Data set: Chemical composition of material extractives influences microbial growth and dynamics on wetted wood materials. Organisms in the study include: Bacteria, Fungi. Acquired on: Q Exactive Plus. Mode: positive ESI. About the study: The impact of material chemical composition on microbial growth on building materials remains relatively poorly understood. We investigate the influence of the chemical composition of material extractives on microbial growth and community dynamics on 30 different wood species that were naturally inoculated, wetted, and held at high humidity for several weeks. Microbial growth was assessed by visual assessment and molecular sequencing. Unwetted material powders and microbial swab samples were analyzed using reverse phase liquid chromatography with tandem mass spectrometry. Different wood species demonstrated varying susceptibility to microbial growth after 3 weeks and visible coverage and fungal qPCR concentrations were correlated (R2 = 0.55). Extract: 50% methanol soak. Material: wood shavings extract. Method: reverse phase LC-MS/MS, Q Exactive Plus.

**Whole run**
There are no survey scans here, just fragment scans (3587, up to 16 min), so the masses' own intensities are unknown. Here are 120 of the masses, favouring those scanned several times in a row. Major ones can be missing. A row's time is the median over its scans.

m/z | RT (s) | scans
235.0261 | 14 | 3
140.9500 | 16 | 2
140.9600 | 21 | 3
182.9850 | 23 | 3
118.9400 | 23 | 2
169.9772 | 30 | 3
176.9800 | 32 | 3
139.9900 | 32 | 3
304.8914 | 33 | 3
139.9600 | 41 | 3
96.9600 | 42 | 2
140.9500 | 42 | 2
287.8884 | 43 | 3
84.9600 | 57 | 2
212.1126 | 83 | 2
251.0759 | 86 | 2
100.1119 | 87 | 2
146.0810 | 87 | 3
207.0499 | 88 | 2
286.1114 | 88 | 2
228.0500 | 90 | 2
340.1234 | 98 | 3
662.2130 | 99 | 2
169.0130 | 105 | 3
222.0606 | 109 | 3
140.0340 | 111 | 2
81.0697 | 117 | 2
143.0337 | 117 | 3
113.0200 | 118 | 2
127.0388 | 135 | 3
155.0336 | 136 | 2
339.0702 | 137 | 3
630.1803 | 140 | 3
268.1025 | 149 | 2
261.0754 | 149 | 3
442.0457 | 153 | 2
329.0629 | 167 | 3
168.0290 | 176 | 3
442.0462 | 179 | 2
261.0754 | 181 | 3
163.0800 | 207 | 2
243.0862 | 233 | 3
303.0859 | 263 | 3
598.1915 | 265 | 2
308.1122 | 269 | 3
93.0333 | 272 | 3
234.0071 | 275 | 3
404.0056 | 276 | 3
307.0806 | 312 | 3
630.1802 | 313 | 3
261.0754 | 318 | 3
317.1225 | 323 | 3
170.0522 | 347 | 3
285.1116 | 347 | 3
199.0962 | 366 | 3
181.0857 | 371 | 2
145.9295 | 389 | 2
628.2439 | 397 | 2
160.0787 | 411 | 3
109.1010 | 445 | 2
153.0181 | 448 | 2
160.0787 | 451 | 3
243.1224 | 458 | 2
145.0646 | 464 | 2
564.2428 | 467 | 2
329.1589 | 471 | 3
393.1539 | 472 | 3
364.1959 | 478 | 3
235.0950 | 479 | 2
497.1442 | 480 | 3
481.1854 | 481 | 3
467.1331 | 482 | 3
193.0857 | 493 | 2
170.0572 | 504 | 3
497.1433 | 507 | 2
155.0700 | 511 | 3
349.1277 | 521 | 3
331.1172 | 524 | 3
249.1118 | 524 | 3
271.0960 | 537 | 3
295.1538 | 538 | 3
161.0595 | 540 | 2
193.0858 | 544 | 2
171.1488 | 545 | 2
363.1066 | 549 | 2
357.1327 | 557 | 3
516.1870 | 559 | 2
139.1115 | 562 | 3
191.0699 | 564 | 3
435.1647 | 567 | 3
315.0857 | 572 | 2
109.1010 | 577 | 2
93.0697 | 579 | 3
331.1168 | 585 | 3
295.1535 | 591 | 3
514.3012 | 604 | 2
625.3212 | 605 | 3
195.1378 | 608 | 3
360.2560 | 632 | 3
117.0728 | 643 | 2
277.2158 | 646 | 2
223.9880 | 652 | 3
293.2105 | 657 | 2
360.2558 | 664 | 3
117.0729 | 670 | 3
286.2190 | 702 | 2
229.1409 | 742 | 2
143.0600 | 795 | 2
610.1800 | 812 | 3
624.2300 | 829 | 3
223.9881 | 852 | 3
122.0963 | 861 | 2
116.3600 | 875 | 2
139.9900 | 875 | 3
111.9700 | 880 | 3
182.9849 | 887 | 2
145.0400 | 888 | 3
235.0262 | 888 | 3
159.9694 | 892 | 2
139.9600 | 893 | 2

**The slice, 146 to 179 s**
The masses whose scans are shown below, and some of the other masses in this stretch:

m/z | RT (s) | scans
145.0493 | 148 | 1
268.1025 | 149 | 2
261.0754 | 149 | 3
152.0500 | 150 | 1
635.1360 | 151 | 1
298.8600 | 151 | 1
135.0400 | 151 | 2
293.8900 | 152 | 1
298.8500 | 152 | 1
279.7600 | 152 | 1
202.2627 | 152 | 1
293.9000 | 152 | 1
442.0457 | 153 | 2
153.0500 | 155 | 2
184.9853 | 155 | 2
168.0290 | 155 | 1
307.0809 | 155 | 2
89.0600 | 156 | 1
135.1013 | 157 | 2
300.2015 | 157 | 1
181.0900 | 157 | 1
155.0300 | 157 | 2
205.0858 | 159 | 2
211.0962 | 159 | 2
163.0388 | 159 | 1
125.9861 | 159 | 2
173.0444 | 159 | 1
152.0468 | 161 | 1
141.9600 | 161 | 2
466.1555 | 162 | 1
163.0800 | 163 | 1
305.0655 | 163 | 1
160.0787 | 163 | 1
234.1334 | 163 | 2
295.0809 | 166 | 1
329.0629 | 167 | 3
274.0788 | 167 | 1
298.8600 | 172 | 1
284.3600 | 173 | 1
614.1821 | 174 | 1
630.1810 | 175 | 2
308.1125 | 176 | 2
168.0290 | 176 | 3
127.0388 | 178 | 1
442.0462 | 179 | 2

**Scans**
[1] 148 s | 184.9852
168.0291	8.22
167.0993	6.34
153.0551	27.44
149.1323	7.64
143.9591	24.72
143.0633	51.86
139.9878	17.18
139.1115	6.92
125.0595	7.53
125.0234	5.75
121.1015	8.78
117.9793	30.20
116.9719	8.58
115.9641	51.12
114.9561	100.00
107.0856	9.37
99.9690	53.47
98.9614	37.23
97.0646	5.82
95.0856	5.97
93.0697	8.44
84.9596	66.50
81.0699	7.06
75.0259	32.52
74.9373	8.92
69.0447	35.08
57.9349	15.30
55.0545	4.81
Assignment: Likely inorganic or metal-containing ion.

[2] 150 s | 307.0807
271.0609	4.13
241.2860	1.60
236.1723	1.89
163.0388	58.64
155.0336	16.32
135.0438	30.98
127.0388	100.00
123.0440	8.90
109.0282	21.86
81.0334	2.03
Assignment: Composition C15H15O7+; not identified further.
Assigned peaks: m/z 109.0282 C6H5O2+; m/z 123.0440 C7H7O2+; m/z 127.0388 C6H7O3+; m/z 135.0438 C8H7O2+; m/z 155.0336 C7H7O4+; m/z 163.0388 C9H7O3+

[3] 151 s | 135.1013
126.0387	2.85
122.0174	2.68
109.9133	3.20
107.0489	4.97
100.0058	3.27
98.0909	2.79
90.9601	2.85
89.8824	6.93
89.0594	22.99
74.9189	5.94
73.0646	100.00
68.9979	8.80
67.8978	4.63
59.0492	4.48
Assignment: C6H15O3+; most likely C6H14O3 as [M+H]+. No structure assigned. This scan alone may not settle the call.
Assigned peaks: m/z 59.0492 C3H7O+ (C3H8O2 lost); m/z 73.0646 C4H9O+ (C2H6O2 lost); m/z 89.0594 C4H9O2+ (C2H6O lost)
Structure candidates for C6H14O3 [M+H]+, most likely first: 0.31 2-(2-Ethoxyethoxy)ethanol, CCOCCOCCO; 0.69 other

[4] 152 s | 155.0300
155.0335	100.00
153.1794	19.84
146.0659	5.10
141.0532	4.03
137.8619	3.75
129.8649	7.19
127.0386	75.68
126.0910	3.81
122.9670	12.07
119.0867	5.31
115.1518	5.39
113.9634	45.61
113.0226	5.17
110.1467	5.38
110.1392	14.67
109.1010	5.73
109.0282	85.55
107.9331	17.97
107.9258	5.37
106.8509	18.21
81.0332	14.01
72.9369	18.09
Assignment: Low-mass fragments fit 113.0226 C5H5O3+.

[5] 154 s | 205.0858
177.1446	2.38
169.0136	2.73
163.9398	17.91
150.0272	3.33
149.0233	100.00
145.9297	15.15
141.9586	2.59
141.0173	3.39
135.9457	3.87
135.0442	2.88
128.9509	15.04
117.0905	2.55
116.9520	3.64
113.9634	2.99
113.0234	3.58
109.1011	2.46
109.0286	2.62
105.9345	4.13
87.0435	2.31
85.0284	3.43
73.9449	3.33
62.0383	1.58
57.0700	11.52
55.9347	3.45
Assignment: Tentatively Monobutyl phthalate, CCCCOC(=O)c1ccccc1C(=O)O (C12H14O4, [M+H-H2O]+).
Assigned peaks: m/z 57.0700 C4H9+; m/z 149.0233 C8H5O3+ (C4H8 lost)
Structure candidates for C12H14O4 [M+H-H2O]+, most likely first: 0.59 Monobutyl phthalate, CCCCOC(=O)c1ccccc1C(=O)O; 0.41 other

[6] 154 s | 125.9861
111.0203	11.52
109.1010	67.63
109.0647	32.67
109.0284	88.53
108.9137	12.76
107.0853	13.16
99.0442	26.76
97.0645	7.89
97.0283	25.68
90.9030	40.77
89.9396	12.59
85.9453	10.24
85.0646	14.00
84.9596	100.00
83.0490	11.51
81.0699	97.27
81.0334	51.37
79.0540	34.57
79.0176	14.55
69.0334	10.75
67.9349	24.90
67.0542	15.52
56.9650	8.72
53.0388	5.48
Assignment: Low-mass fragments fit 79.0176 C5H3O+.

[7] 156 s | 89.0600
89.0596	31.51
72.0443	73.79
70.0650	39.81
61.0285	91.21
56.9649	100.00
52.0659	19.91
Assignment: Neutral losses: C2H4 to 61.0285. Low-mass fragments fit 61.0285 C2H5O2+.

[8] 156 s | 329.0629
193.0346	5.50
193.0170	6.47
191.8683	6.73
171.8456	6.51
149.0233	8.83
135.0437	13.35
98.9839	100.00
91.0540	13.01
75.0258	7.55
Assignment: C15H14NaO7+; most likely C15H14O7 as [M+Na]+. No structure assigned. This ion alone may not settle the call.
Assigned peaks: m/z 91.0540 C7H7+; m/z 135.0437 C8H7O2+; m/z 149.0233 C8H5O3+; m/z 193.0346 C6H9O7+

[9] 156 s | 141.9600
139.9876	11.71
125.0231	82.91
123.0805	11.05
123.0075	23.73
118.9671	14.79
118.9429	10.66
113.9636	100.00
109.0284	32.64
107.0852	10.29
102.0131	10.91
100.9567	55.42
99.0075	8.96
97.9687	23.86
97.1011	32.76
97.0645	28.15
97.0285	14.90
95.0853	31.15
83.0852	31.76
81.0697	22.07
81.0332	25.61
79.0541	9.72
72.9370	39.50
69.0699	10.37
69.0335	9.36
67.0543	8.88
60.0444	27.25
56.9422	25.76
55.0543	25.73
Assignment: No annotation.

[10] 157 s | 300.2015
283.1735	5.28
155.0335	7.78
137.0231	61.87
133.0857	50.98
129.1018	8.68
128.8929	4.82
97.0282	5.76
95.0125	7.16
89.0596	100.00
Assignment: Tentatively Hexaethylene glycol, OCCOCCOCCOCCOCCOCCO (C12H26O7, [M+NH4]+).
Assigned peaks: m/z 89.0596 C4H9O2+; m/z 95.0125 C5H3O2+; m/z 97.0282 C5H5O2+; m/z 133.0857 C6H13O3+
Structure candidates for C12H26O7 [M+NH4]+, most likely first: 0.61 Hexaethylene glycol, OCCOCCOCCOCCOCCOCCO; 0.39 other

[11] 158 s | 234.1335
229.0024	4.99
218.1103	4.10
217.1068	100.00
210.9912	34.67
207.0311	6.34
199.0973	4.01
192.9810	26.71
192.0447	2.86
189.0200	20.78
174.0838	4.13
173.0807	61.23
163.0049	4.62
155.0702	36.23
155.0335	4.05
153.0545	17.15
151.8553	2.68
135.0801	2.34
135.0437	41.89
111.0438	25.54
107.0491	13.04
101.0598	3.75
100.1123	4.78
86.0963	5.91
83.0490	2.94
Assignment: Composition C10H20NO5+; not identified further.
Assigned peaks: m/z 86.0963 C5H12N+; m/z 100.1123 C6H14N+; m/z 107.0491 C7H7O+; m/z 111.0438 C6H7O2+; m/z 135.0437 C8H7O2+; m/z 153.0545 C8H9O3+; m/z 155.0702 C8H11O3+; m/z 173.0807 C8H13O4+ (C2H7NO lost); m/z 217.1068 C10H17O5+ (NH3 lost)

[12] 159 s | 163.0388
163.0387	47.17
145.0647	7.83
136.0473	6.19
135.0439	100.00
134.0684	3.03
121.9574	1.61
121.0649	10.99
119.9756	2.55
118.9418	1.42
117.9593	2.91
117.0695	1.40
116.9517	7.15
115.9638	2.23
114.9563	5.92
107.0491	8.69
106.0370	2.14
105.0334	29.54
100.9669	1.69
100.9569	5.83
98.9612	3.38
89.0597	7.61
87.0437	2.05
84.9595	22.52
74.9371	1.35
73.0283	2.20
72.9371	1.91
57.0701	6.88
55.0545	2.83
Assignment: Composition C9H7O3+; not identified further.
Assigned peaks: m/z 105.0334 C7H5O+ (C2H2O2 lost); m/z 107.0491 C7H7O+ (C2O2 lost); m/z 135.0439 C8H7O2+ (CO lost); m/z 163.0387 C9H7O3+ precursor

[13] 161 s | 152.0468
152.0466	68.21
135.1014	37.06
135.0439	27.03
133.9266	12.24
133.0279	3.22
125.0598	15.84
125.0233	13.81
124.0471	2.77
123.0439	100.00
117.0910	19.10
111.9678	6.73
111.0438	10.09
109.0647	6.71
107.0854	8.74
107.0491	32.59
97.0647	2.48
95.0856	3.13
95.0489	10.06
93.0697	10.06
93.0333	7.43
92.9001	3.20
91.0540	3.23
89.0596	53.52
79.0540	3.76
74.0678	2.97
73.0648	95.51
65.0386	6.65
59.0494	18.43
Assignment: Tentative composition C6H11KNO+. This ion alone may not settle the call.
Assigned peaks: m/z 59.0494 C3H7O+ (C3H4KN lost); m/z 65.0386 C5H5+; m/z 73.0648 C4H9O+ (C2H2KN lost); m/z 95.0489 C6H7O+; m/z 152.0466 C6H11KNO+ precursor

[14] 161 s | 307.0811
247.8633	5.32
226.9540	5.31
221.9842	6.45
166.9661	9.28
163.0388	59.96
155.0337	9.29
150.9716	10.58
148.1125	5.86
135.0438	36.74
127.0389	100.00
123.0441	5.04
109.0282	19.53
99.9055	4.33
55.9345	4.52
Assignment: Composition C15H15O7+; not identified further.
Assigned peaks: m/z 109.0282 C6H5O2+; m/z 123.0441 C7H7O2+; m/z 127.0389 C6H7O3+; m/z 135.0438 C8H7O2+; m/z 155.0337 C7H7O4+; m/z 163.0388 C9H7O3+

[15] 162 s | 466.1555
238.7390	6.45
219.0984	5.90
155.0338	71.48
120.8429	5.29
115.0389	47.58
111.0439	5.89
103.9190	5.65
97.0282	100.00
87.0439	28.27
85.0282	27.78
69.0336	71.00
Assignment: Level 4: C18H28NO13+.
Assigned peaks: m/z 69.0336 C4H5O+; m/z 85.0282 C4H5O2+; m/z 87.0439 C4H7O2+; m/z 97.0282 C5H5O2+; m/z 111.0439 C6H7O2+; m/z 115.0389 C5H7O3+; m/z 155.0338 C7H7O4+

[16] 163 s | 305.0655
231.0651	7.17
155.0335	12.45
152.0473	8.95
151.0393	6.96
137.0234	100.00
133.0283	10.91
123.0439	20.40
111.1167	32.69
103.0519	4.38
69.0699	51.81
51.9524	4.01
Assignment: C15H13O7+; most likely C15H12O7 as [M+H]+. No structure assigned.
Assigned peaks: m/z 123.0439 C7H7O2+; m/z 133.0283 C8H5O2+; m/z 137.0234 C7H5O3+; m/z 151.0393 C8H7O3+; m/z 155.0335 C7H7O4+; m/z 231.0651 C13H11O4+ (C2H2O3 lost)
Structure candidates for C15H12O7 [M+H]+, most likely first: 0.11 Dihydrorobinetin, O=C1c2ccc(O)cc2OC(c2cc(O)c(O)c(O)c2)C1O; 0.89 other

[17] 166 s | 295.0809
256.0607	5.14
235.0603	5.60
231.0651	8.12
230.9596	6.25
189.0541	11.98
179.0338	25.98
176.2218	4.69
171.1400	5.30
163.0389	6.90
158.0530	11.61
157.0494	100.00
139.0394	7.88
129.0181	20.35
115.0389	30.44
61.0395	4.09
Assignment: Tentative composition C14H15O7+.
Assigned peaks: m/z 115.0389 C5H7O3+; m/z 129.0181 C5H5O4+; m/z 139.0394 C7H7O3+; m/z 157.0494 C7H9O4+; m/z 163.0389 C9H7O3+; m/z 179.0338 C9H7O4+; m/z 189.0541 C11H9O3+; m/z 231.0651 C13H11O4+ (CH2O2 + H2O lost); m/z 235.0603 C12H11O5+ (C2H4O2 lost)

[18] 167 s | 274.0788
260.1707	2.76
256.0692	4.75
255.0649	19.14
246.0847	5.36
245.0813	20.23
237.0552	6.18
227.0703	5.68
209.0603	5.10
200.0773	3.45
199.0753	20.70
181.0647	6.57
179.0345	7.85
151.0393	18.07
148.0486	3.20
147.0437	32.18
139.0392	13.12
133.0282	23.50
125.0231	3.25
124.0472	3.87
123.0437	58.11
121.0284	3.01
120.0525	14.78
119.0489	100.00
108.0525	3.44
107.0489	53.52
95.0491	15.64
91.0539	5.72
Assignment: C15H13O5+; most likely C15H12O5 as [M+H]+. No structure assigned. What was isolated is the M+1 isotope of that ion.

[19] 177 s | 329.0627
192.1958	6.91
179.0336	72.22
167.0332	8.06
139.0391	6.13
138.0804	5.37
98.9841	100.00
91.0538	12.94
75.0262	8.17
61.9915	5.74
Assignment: Composition C15H14NaO7+; not identified further. This ion alone may not settle the call.
Assigned peaks: m/z 91.0538 C7H7+; m/z 139.0391 C7H7O3+; m/z 167.0332 C8H7O4+; m/z 179.0336 C9H7O4+

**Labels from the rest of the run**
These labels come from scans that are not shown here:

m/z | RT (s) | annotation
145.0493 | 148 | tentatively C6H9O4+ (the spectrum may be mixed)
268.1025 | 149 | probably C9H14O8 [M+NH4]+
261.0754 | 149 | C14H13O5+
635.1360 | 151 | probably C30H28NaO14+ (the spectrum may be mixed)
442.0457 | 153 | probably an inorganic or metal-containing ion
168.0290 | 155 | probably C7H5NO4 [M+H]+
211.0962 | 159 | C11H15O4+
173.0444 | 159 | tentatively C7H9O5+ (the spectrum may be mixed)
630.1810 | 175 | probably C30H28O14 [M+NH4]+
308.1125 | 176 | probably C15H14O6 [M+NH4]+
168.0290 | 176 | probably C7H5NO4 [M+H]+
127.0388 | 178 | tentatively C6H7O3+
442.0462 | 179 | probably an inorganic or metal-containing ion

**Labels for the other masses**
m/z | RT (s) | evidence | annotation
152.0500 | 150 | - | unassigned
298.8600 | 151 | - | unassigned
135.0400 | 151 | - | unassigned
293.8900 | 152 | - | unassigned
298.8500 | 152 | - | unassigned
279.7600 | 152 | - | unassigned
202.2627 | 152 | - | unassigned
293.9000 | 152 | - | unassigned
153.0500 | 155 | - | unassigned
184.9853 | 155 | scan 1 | probably an inorganic or metal-containing ion
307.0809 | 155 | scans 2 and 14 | C15H15O7+
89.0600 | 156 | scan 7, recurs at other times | unassigned (perhaps background, or a peak's tail)
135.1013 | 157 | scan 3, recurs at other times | probably C6H14O3 [M+H]+ (perhaps background, or a peak's tail)
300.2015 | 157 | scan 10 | tentatively Hexaethylene glycol, C12H26O7 [M+NH4]+, usually a lab contaminant
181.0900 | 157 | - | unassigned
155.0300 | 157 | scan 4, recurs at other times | unassigned (perhaps background, or a peak's tail)
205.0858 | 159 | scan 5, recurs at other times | tentatively Monobutyl phthalate, C12H14O4 [M+H-H2O]+, usually a lab contaminant (perhaps background, or a peak's tail)
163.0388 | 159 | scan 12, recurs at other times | C9H7O3+ (perhaps background, or a peak's tail)
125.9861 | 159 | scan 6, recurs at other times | unassigned (perhaps background, or a peak's tail)
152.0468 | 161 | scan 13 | tentatively C6H11KNO+
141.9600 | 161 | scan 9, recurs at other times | unassigned (perhaps background, or a peak's tail)
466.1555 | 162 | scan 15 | C18H28NO13+
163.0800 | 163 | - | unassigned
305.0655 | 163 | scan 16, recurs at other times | probably C15H12O7 [M+H]+ (perhaps background, or a peak's tail)
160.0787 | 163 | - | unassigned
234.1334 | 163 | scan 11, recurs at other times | C10H20NO5+ (perhaps background, or a peak's tail)
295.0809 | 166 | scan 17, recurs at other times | tentatively C14H15O7+ (perhaps background, or a peak's tail)
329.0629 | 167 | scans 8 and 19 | probably C15H14O7 [M+Na]+
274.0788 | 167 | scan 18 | perhaps an isotope peak of C15H13O5+
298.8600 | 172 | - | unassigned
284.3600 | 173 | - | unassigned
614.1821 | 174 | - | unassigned